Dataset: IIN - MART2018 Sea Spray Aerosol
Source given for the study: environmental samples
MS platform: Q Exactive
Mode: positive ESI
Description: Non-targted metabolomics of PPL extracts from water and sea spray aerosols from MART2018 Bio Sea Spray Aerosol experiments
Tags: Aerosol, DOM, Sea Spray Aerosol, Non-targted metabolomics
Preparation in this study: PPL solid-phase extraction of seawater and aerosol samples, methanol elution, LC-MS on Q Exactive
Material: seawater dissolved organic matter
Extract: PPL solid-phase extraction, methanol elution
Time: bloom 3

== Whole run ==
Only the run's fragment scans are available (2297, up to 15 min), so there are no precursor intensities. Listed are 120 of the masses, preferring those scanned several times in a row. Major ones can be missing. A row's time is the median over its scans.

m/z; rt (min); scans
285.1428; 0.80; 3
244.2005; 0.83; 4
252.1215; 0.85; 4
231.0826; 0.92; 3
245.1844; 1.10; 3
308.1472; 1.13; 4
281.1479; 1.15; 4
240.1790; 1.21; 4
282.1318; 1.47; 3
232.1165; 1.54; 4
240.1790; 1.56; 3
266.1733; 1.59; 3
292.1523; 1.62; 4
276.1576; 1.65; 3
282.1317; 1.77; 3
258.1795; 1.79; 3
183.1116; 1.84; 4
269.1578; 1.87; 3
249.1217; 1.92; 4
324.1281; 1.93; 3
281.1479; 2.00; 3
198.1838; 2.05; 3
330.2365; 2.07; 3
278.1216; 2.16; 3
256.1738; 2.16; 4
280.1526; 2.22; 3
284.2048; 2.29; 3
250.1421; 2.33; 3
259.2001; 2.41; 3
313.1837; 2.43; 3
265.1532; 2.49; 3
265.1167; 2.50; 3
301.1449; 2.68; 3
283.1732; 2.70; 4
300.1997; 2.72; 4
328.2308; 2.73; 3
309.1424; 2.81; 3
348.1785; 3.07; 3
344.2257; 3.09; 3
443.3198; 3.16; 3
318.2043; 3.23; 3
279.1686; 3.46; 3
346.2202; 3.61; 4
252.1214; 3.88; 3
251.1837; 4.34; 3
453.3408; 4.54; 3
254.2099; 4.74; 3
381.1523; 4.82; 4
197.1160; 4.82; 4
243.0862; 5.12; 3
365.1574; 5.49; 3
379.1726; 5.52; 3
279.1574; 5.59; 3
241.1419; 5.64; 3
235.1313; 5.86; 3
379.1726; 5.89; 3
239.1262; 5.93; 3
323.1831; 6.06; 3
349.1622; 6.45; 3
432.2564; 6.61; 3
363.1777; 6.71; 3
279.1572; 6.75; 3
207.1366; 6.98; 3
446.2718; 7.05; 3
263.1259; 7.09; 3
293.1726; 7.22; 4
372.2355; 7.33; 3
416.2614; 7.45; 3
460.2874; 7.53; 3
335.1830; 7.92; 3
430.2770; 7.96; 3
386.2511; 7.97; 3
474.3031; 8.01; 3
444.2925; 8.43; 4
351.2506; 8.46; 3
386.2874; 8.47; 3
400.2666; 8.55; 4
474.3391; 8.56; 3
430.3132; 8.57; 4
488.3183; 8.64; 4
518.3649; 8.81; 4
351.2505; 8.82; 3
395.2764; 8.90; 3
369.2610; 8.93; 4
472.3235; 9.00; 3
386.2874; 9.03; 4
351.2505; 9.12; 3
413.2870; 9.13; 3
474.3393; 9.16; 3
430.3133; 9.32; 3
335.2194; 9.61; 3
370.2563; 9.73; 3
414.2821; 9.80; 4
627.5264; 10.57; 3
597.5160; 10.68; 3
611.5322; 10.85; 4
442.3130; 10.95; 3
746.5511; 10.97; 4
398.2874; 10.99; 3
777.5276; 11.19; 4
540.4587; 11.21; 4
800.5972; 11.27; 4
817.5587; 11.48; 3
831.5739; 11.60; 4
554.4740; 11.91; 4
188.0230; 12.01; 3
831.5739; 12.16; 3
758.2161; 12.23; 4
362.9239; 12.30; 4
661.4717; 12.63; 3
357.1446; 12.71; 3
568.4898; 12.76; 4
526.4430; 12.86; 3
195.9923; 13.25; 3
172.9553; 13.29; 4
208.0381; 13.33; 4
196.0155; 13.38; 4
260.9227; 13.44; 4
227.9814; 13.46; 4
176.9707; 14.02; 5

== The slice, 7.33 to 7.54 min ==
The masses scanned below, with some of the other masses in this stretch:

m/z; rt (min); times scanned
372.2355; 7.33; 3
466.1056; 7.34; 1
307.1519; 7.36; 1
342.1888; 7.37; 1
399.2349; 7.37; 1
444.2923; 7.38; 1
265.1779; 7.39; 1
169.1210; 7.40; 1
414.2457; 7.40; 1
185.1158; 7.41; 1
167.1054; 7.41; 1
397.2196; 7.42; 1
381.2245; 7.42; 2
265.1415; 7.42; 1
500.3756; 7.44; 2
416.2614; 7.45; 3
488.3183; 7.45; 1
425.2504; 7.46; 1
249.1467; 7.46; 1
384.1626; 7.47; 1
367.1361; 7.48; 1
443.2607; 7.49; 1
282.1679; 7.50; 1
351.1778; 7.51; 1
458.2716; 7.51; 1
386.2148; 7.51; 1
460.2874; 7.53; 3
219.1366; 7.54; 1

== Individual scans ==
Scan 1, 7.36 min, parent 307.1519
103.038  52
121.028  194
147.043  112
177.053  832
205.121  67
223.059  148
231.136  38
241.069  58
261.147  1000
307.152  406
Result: Ion formula C17H23O5+; adduct and structure open. (p = 0.99).
Assigned peaks:
  m/z 307.152 C17H23O5+ precursor
  m/z 261.147 C16H21O3+
  m/z 223.059 C11H11O5+
  m/z 205.121 C13H17O2+
  m/z 177.053 C10H9O3+
  m/z 147.043 C9H7O2+
  m/z 121.028 C7H5O2+
  m/z 103.038 C4H7O3+

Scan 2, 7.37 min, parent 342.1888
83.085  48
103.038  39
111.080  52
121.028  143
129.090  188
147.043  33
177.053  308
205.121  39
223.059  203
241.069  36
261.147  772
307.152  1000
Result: Ion formula C17H28NO6+; adduct and structure open. (p = 1.00).
Assigned peaks:
  m/z 307.152 C17H23O5+
  m/z 261.147 C16H21O3+
  m/z 177.053 C10H9O3+
  m/z 129.090 C7H13O2+
  m/z 121.028 C7H5O2+
  m/z 111.080 C7H11O+
  m/z 83.085 C6H11+

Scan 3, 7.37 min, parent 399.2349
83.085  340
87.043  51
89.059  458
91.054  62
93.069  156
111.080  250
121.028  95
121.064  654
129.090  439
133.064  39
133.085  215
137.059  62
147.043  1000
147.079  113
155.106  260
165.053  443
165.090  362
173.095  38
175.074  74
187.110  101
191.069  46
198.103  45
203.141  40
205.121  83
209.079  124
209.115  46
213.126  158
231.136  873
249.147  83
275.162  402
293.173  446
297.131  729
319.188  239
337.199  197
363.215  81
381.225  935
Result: Ion formula C21H35O7+; adduct and structure open. (p = 0.99). Likely class: Organooxygen compounds.
Assigned peaks:
  m/z 381.225 C21H33O6+
  m/z 363.215 C21H31O5+
  m/z 337.199 C19H29O5+
  m/z 319.188 C19H27O4+
  m/z 297.131 C15H21O6+
  m/z 293.173 C17H25O4+
  m/z 249.147 C15H21O3+
  m/z 213.126 C15H17O+
  m/z 209.115 C12H17O3+
  m/z 209.079 C11H13O4+
  m/z 205.121 C13H17O2+
  m/z 203.141 C14H19O+
  m/z 191.069 C11H11O3+
  m/z 187.110 C13H15O+
  m/z 175.074 C11H11O2+
  m/z 165.090 C10H13O2+
  m/z 165.053 C9H9O3+
  m/z 155.106 C9H15O2+
  m/z 147.079 C10H11O+
  m/z 147.043 C9H7O2+
  m/z 137.059 C8H9O2+
  m/z 133.085 C6H13O3+
  m/z 129.090 C7H13O2+
  m/z 121.064 C8H9O+
  m/z 121.028 C7H5O2+
  m/z 111.080 C7H11O+
  m/z 93.069 C7H9+
  m/z 91.054 C7H7+
  m/z 89.059 C4H9O2+
  m/z 87.043 C4H7O2+
  m/z 83.085 C6H11+

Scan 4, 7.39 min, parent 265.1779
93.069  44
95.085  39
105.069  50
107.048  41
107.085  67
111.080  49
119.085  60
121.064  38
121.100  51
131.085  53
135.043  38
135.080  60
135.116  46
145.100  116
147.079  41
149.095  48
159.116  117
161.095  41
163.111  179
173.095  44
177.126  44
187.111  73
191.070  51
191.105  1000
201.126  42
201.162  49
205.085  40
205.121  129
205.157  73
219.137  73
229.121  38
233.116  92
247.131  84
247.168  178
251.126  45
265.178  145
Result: Ion formula C16H25O3+; adduct and structure open. (p = 1.00).
Assigned peaks:
  m/z 265.178 C16H25O3+ precursor
  m/z 247.168 C16H23O2+
  m/z 219.137 C14H19O2+
  m/z 205.157 C14H21O+
  m/z 205.121 C13H17O2+
  m/z 201.162 C15H21+
  m/z 201.126 C14H17O+
  m/z 191.105 C12H15O2+
  m/z 187.111 C13H15O+
  m/z 177.126 C12H17O+
  m/z 163.111 C11H15O+
  m/z 161.095 C11H13O+
  m/z 159.116 C12H15+
  m/z 149.095 C10H13O+
  m/z 147.079 C10H11O+
  m/z 145.100 C11H13+
  m/z 135.116 C10H15+
  m/z 135.080 C9H11O+
  m/z 131.085 C10H11+
  m/z 121.100 C9H13+
  m/z 119.085 C9H11+
  m/z 111.080 C7H11O+
  m/z 107.085 C8H11+
  m/z 107.048 C7H7O+
  m/z 105.069 C8H9+
  m/z 93.069 C7H9+

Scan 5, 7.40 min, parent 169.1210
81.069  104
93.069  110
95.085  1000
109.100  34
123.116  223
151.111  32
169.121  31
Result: Ion formula C10H17O2+; adduct and structure open. (p = 1.00).
Assigned peaks:
  m/z 169.121 C10H17O2+ precursor
  m/z 123.116 C9H15+
  m/z 95.085 C7H11+
  m/z 93.069 C7H9+
  m/z 81.069 C6H9+

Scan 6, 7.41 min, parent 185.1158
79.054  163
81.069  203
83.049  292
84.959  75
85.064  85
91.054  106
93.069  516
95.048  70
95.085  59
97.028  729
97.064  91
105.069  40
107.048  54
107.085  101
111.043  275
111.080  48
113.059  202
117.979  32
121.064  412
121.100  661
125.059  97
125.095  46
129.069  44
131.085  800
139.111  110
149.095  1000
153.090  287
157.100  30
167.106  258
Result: Likely formula C10H16O3 ([M+H]+, ion C10H17O3+). (p = 0.93).
Assigned peaks:
  m/z 167.106 C10H15O2+
  m/z 153.090 C9H13O2+
  m/z 149.095 C10H13O+
  m/z 139.111 C9H15O+
  m/z 131.085 C10H11+
  m/z 125.095 C8H13O+
  m/z 125.059 C7H9O2+
  m/z 121.100 C9H13+
  m/z 121.064 C8H9O+
  m/z 113.059 C6H9O2+
  m/z 111.080 C7H11O+
  m/z 111.043 C6H7O2+
  m/z 107.085 C8H11+
  m/z 107.048 C7H7O+
  m/z 105.069 C8H9+
  m/z 97.064 C6H9O+
  m/z 97.028 C5H5O2+
  m/z 95.085 C7H11+
  m/z 95.048 C6H7O+
  m/z 93.069 C7H9+
  m/z 91.054 C7H7+
  m/z 85.064 C5H9O+
  m/z 83.049 C5H7O+
  m/z 81.069 C6H9+
  m/z 79.054 C6H7+

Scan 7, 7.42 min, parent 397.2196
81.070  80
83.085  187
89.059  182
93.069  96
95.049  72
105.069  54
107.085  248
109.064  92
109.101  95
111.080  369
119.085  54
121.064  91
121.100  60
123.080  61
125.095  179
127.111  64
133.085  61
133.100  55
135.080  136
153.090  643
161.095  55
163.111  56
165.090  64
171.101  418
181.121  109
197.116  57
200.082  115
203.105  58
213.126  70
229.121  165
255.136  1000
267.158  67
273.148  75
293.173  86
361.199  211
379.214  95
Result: Tentative composition C21H33O7+. This ion alone may not settle the call. (p = 0.79).
Assigned peaks:
  m/z 361.199 C21H29O5+
  m/z 293.173 C17H25O4+
  m/z 267.158 C15H23O4+
  m/z 213.126 C15H17O+
  m/z 203.105 C13H15O2+
  m/z 200.082 C13H12O2+•
  m/z 197.116 C11H17O3+
  m/z 181.121 C11H17O2+
  m/z 171.101 C9H15O3+
  m/z 165.090 C10H13O2+
  m/z 163.111 C11H15O+
  m/z 161.095 C11H13O+
  m/z 153.090 C9H13O2+
  m/z 135.080 C9H11O+
  m/z 133.100 C10H13+
  m/z 133.085 C6H13O3+
  m/z 127.111 C8H15O+
  m/z 125.095 C8H13O+
  m/z 123.080 C8H11O+
  m/z 121.100 C9H13+
  m/z 121.064 C8H9O+
  m/z 119.085 C9H11+
  m/z 111.080 C7H11O+
  m/z 109.101 C8H13+
  m/z 109.064 C7H9O+
  m/z 107.085 C8H11+
  m/z 105.069 C8H9+
  m/z 95.049 C6H7O+
  m/z 93.069 C7H9+
  m/z 89.059 C4H9O2+
  m/z 83.085 C6H11+
  m/z 81.070 C6H9+

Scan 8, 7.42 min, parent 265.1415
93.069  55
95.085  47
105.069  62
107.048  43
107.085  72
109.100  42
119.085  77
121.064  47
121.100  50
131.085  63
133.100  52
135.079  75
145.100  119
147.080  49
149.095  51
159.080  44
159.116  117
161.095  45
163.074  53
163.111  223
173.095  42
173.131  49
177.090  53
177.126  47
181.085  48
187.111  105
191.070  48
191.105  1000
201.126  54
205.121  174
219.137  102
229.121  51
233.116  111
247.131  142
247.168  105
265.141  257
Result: Ion formula C15H21O4+; adduct and structure open. (p = 1.00).
Assigned peaks:
  m/z 265.141 C15H21O4+ precursor
  m/z 247.131 C15H19O3+
  m/z 233.116 C14H17O3+
  m/z 229.121 C15H17O2+
  m/z 219.137 C14H19O2+
  m/z 205.121 C13H17O2+
  m/z 201.126 C14H17O+
  m/z 191.105 C12H15O2+
  m/z 191.070 C11H11O3+
  m/z 187.111 C13H15O+
  m/z 181.085 C10H13O3+
  m/z 177.126 C12H17O+
  m/z 177.090 C11H13O2+
  m/z 173.131 C13H17+
  m/z 173.095 C12H13O+
  m/z 163.111 C11H15O+
  m/z 163.074 C10H11O2+
  m/z 161.095 C11H13O+
  m/z 159.116 C12H15+
  m/z 159.080 C11H11O+
  m/z 149.095 C10H13O+
  m/z 147.080 C10H11O+
  m/z 145.100 C11H13+
  m/z 135.079 C9H11O+
  m/z 133.100 C10H13+
  m/z 131.085 C10H11+
  m/z 121.100 C9H13+
  m/z 121.064 C8H9O+
  m/z 119.085 C9H11+
  m/z 109.100 C8H13+
  m/z 107.085 C8H11+
  m/z 107.048 C7H7O+
  m/z 105.069 C8H9+
  m/z 95.085 C7H11+
  m/z 93.069 C7H9+

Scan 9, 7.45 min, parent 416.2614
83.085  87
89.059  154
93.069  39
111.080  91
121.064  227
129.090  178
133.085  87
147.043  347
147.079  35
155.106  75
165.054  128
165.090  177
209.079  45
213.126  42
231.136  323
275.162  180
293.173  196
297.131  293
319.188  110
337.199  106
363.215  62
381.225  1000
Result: Likely formula C21H34O7 ([M+NH4]+, ion C21H38NO7+). (p = 0.97). Likely class: Organooxygen compounds.
Assigned peaks:
  m/z 381.225 C21H33O6+
  m/z 363.215 C21H31O5+
  m/z 337.199 C19H29O5+
  m/z 319.188 C19H27O4+
  m/z 213.126 C15H17O+
  m/z 209.079 C11H13O4+
  m/z 165.090 C10H13O2+
  m/z 165.054 C9H9O3+
  m/z 155.106 C9H15O2+
  m/z 147.043 C9H7O2+
  m/z 133.085 C6H13O3+
  m/z 129.090 C7H13O2+
  m/z 121.064 C8H9O+
  m/z 111.080 C7H11O+
  m/z 89.059 C4H9O2+
  m/z 83.085 C6H11+

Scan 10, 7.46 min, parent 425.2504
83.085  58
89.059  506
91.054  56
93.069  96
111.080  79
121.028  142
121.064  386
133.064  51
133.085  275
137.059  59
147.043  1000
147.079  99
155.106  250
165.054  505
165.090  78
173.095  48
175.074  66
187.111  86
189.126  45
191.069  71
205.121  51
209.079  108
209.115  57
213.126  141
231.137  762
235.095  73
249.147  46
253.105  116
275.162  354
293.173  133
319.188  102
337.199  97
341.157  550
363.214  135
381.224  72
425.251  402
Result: Ion formula C23H37O7+; adduct and structure open. (p = 0.97).
Assigned peaks:
  m/z 425.251 C23H37O7+ precursor
  m/z 381.224 C21H33O6+
  m/z 363.214 C21H31O5+
  m/z 341.157 C17H25O7+
  m/z 337.199 C19H29O5+
  m/z 319.188 C19H27O4+
  m/z 293.173 C17H25O4+
  m/z 275.162 C17H23O3+
  m/z 253.105 C13H17O5+
  m/z 249.147 C15H21O3+
  m/z 235.095 C13H15O4+
  m/z 231.137 C15H19O2+
  m/z 213.126 C15H17O+
  m/z 209.115 C12H17O3+
  m/z 209.079 C11H13O4+
  m/z 205.121 C13H17O2+
  m/z 191.069 C11H11O3+
  m/z 189.126 C13H17O+
  m/z 187.111 C13H15O+
  m/z 175.074 C11H11O2+
  m/z 173.095 C12H13O+
  m/z 165.090 C10H13O2+
  m/z 165.054 C9H9O3+
  m/z 155.106 C9H15O2+
  m/z 147.079 C10H11O+
  m/z 147.043 C9H7O2+
  m/z 137.059 C8H9O2+
  m/z 133.085 C6H13O3+
  m/z 133.064 C9H9O+
  m/z 121.064 C8H9O+
  m/z 121.028 C7H5O2+
  m/z 111.080 C7H11O+
  m/z 93.069 C7H9+
  m/z 91.054 C7H7+
  m/z 89.059 C4H9O2+
  m/z 83.085 C6H11+

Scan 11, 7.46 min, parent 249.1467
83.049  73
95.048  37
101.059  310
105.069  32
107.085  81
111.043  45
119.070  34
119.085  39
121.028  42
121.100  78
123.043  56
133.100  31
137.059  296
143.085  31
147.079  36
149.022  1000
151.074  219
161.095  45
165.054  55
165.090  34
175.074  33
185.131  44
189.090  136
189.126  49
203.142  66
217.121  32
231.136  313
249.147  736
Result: Ion formula C15H21O3+; adduct and structure open. (p = 1.00).
Assigned peaks:
  m/z 249.147 C15H21O3+ precursor
  m/z 231.136 C15H19O2+
  m/z 203.142 C14H19O+
  m/z 189.126 C13H17O+
  m/z 189.090 C12H13O2+
  m/z 185.131 C14H17+
  m/z 165.054 C9H9O3+
  m/z 161.095 C11H13O+
  m/z 151.074 C9H11O2+
  m/z 149.022 C8H5O3+
  m/z 137.059 C8H9O2+
  m/z 123.043 C7H7O2+
  m/z 121.100 C9H13+
  m/z 121.028 C7H5O2+
  m/z 111.043 C6H7O2+
  m/z 107.085 C8H11+
  m/z 101.059 C5H9O2+
  m/z 83.049 C5H7O+

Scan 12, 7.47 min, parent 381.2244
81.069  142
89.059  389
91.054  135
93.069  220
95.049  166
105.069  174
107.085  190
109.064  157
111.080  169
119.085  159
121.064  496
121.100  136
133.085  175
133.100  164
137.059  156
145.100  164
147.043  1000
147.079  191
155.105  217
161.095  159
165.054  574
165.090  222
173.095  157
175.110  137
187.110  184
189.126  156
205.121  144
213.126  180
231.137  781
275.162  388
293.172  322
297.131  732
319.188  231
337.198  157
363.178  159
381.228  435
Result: Appears at about the same time as scan 9, and together they fit one molecule, C21H34O7, as [M+NH4]+ there and [M+H-H2O]+ here. That would make the ion C21H33O6+.
Assigned peaks:
  m/z 381.228 C21H33O6+ precursor
  m/z 337.198 C19H29O5+
  m/z 319.188 C19H27O4+
  m/z 297.131 C15H21O6+
  m/z 293.172 C17H25O4+
  m/z 275.162 C17H23O3+
  m/z 231.137 C15H19O2+
  m/z 205.121 C13H17O2+
  m/z 189.126 C13H17O+
  m/z 187.110 C13H15O+
  m/z 175.110 C12H15O+
  m/z 173.095 C12H13O+
  m/z 165.090 C10H13O2+
  m/z 165.054 C9H9O3+
  m/z 161.095 C11H13O+
  m/z 155.105 C9H15O2+
  m/z 147.079 C10H11O+
  m/z 147.043 C9H7O2+
  m/z 145.100 C11H13+
  m/z 137.059 C8H9O2+
  m/z 133.100 C10H13+
  m/z 121.100 C9H13+
  m/z 121.064 C8H9O+
  m/z 119.085 C9H11+
  m/z 111.080 C7H11O+
  m/z 109.064 C7H9O+
  m/z 107.085 C8H11+
  m/z 105.069 C8H9+
  m/z 95.049 C6H7O+
  m/z 93.069 C7H9+
  m/z 91.054 C7H7+
  m/z 81.069 C6H9+

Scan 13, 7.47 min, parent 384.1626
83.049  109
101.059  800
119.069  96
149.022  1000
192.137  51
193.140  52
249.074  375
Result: Likely formula C18H22O8 ([M+NH4]+, ion C18H26NO8+). (p = 0.98).
Assigned peaks:
  m/z 249.074 C13H13O5+
  m/z 192.137 C12H18NO+
  m/z 149.022 C8H5O3+
  m/z 119.069 C5H11O3+
  m/z 101.059 C5H9O2+
  m/z 83.049 C5H7O+
Structure candidates for C18H22O8 [M+NH4]+, most likely first:
  5-[2-(4-carboxybutoxycarbonyl)benzoyl]oxypentanoic acid, O=C(O)CCCCOC(=O)c1ccccc1C(=O)OCCCCC(=O)O, p=0.40
  bis(5-hydroxypentanoyl) benzene-1,2-dicarboxylate, O=C(CCCCO)OC(=O)c1ccccc1C(=O)OC(=O)CCCCO, p=0.05
  2-[2-(1-carboxybutoxycarbonyl)benzoyl]oxypentanoic acid, CCCC(OC(=O)c1ccccc1C(=O)OC(CCC)C(=O)O)C(=O)O, p=0.04
  other, p=0.51

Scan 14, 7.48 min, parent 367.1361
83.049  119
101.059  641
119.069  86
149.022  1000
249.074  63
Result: Comes out with scan 13, and together they fit one molecule, C18H22O8, as [M+NH4]+ there and [M+H]+ here. The ion is then C18H23O8+.
Assigned peaks:
  m/z 249.074 C13H13O5+
  m/z 149.022 C8H5O3+
  m/z 119.069 C5H11O3+
  m/z 101.059 C5H9O2+
  m/z 83.049 C5H7O+

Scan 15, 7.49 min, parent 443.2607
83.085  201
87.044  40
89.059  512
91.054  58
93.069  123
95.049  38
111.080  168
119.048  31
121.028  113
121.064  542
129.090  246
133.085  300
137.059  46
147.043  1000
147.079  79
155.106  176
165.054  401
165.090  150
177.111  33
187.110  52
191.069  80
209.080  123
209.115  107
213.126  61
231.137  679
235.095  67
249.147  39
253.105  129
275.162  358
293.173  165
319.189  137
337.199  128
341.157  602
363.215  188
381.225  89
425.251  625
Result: Ion formula C23H39O8+; adduct and structure open. (p = 0.99). Likely class: Organooxygen compounds.
Assigned peaks:
  m/z 425.251 C23H37O7+
  m/z 381.225 C21H33O6+
  m/z 363.215 C21H31O5+
  m/z 341.157 C17H25O7+
  m/z 337.199 C19H29O5+
  m/z 293.173 C17H25O4+
  m/z 253.105 C13H17O5+
  m/z 235.095 C13H15O4+
  m/z 231.137 C15H19O2+
  m/z 213.126 C15H17O+
  m/z 209.115 C12H17O3+
  m/z 209.080 C11H13O4+
  m/z 191.069 C11H11O3+
  m/z 187.110 C13H15O+
  m/z 165.090 C10H13O2+
  m/z 165.054 C9H9O3+
  m/z 155.106 C9H15O2+
  m/z 147.079 C10H11O+
  m/z 147.043 C9H7O2+
  m/z 137.059 C8H9O2+
  m/z 133.085 C6H13O3+
  m/z 129.090 C7H13O2+
  m/z 121.064 C8H9O+
  m/z 121.028 C7H5O2+
  m/z 111.080 C7H11O+
  m/z 93.069 C7H9+
  m/z 91.054 C7H7+
  m/z 89.059 C4H9O2+
  m/z 83.085 C6H11+

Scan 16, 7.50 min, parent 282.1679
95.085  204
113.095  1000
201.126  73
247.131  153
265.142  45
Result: Ion formula C15H24NO4+; adduct and structure open. (p = 1.00).
Assigned peaks:
  m/z 265.142 C15H21O4+
  m/z 247.131 C15H19O3+
  m/z 201.126 C14H17O+
  m/z 113.095 C7H13O+
  m/z 95.085 C7H11+

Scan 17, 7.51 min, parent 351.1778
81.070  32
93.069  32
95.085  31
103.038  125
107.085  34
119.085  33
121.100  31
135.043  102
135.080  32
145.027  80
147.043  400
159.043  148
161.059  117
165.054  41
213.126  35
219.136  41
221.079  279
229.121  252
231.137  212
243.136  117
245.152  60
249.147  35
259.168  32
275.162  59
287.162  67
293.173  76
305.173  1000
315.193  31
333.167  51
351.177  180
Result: Ion formula C19H27O6+; adduct and structure open. (p = 0.97).
Assigned peaks:
  m/z 351.177 C19H27O6+ precursor
  m/z 333.167 C19H25O5+
  m/z 305.173 C18H25O4+
  m/z 293.173 C17H25O4+
  m/z 287.162 C18H23O3+
  m/z 275.162 C17H23O3+
  m/z 245.152 C16H21O2+
  m/z 243.136 C16H19O2+
  m/z 231.137 C15H19O2+
  m/z 229.121 C15H17O2+
  m/z 221.079 C12H13O4+
  m/z 219.136 C14H19O2+
  m/z 165.054 C9H9O3+
  m/z 161.059 C10H9O2+
  m/z 159.043 C10H7O2+
  m/z 147.043 C9H7O2+
  m/z 145.027 C9H5O2+
  m/z 135.043 C8H7O2+
  m/z 103.038 C4H7O3+

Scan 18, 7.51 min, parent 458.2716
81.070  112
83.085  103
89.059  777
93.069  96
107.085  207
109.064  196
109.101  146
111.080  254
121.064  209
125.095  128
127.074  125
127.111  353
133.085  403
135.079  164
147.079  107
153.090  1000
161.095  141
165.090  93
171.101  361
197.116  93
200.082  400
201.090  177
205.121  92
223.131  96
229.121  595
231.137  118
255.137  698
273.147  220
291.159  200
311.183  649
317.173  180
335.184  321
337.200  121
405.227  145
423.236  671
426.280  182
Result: Likely formula C23H36O8 ([M+NH4]+, ion C23H40NO8+). (p = 0.82).
Assigned peaks:
  m/z 423.236 C23H35O7+
  m/z 337.200 C19H29O5+
  m/z 311.183 C17H27O5+
  m/z 231.137 C15H19O2+
  m/z 229.121 C15H17O2+
  m/z 223.131 C13H19O3+
  m/z 205.121 C13H17O2+
  m/z 201.090 C13H13O2+
  m/z 200.082 C13H12O2+•
  m/z 197.116 C11H17O3+
  m/z 171.101 C9H15O3+
  m/z 165.090 C10H13O2+
  m/z 161.095 C11H13O+
  m/z 153.090 C9H13O2+
  m/z 147.079 C10H11O+
  m/z 135.079 C9H11O+
  m/z 133.085 C6H13O3+
  m/z 127.111 C8H15O+
  m/z 127.074 C7H11O2+
  m/z 125.095 C8H13O+
  m/z 121.064 C8H9O+
  m/z 111.080 C7H11O+
  m/z 109.101 C8H13+
  m/z 109.064 C7H9O+
  m/z 107.085 C8H11+
  m/z 93.069 C7H9+
  m/z 89.059 C4H9O2+
  m/z 83.085 C6H11+
  m/z 81.070 C6H9+

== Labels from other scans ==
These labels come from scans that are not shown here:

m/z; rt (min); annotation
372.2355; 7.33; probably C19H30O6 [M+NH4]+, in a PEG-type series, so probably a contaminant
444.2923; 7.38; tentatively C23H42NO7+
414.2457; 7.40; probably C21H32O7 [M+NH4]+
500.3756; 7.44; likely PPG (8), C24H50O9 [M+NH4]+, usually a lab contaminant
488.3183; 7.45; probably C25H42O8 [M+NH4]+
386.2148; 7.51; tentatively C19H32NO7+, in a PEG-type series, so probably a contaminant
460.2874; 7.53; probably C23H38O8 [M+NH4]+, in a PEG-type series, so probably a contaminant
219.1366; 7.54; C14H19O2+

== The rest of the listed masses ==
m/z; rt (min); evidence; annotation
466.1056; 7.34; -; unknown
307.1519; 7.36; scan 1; C17H23O5+
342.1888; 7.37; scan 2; C17H28NO6+, in a PEG-type series, so probably a contaminant
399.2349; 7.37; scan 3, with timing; probably [M+H]+ of the molecule that gives 416.2614 (C21H34O7), in a PEG-type series, so probably a contaminant
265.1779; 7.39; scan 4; C16H25O3+
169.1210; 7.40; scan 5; C10H17O2+
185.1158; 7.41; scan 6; probably C10H16O3 [M+H]+
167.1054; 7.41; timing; probably [M+H-H2O]+ of the molecule that gives 185.1158 (C10H16O3)
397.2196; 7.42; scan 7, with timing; probably [M+H]+ of the molecule that gives 414.2457 (C21H32O7)
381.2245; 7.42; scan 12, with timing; probably [M+H-H2O]+ of the molecule that gives 416.2614 (C21H34O7), in a PEG-type series, so probably a contaminant
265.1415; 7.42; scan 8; C15H21O4+, in a PEG-type series, so probably a contaminant
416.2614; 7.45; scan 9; probably C21H34O7 [M+NH4]+, in a PEG-type series, so probably a contaminant
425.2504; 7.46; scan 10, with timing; probably [M+H-H2O]+ of the molecule that gives 460.2874 (C23H38O8), in a PEG-type series, so probably a contaminant
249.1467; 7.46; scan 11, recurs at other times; C15H21O3+ (perhaps background, or a peak's tail)
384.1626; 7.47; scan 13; probably C18H22O8 [M+NH4]+
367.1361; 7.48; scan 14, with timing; probably [M+H]+ of the molecule that gives 384.1626 (C18H22O8)
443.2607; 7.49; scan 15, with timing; probably [M+H]+ of the molecule that gives 460.2874 (C23H38O8), in a PEG-type series, so probably a contaminant
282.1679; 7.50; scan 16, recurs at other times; C15H24NO4+ (perhaps background, or a peak's tail)
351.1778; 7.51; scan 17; C19H27O6+
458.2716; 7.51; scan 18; probably C23H36O8 [M+NH4]+

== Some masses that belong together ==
- At 7.40 min, 2 masses probably come from one molecule, C21H32O7: 414.2457 [M+NH4]+ and 397.2196 [M+H]+.
- At 7.41 min, 2 masses probably come from one molecule, C10H16O3: 185.1158 [M+H]+ and 167.1054 [M+H-H2O]+.
- At 7.45 min, 3 masses probably come from one molecule, C21H34O7, in a PEG-type series, so probably a contaminant: 416.2614 [M+NH4]+, 399.2349 [M+H]+ and 381.2245 [M+H-H2O]+.
- At 7.47 min, 2 masses probably come from one molecule, C18H22O8: 384.1626 [M+NH4]+ and 367.1361 [M+H]+.
- At 7.53 min, 3 masses probably come from one molecule, C23H38O8, in a PEG-type series, so probably a contaminant: 460.2874 [M+NH4]+, 443.2607 [M+H]+ and 425.2504 [M+H-H2O]+.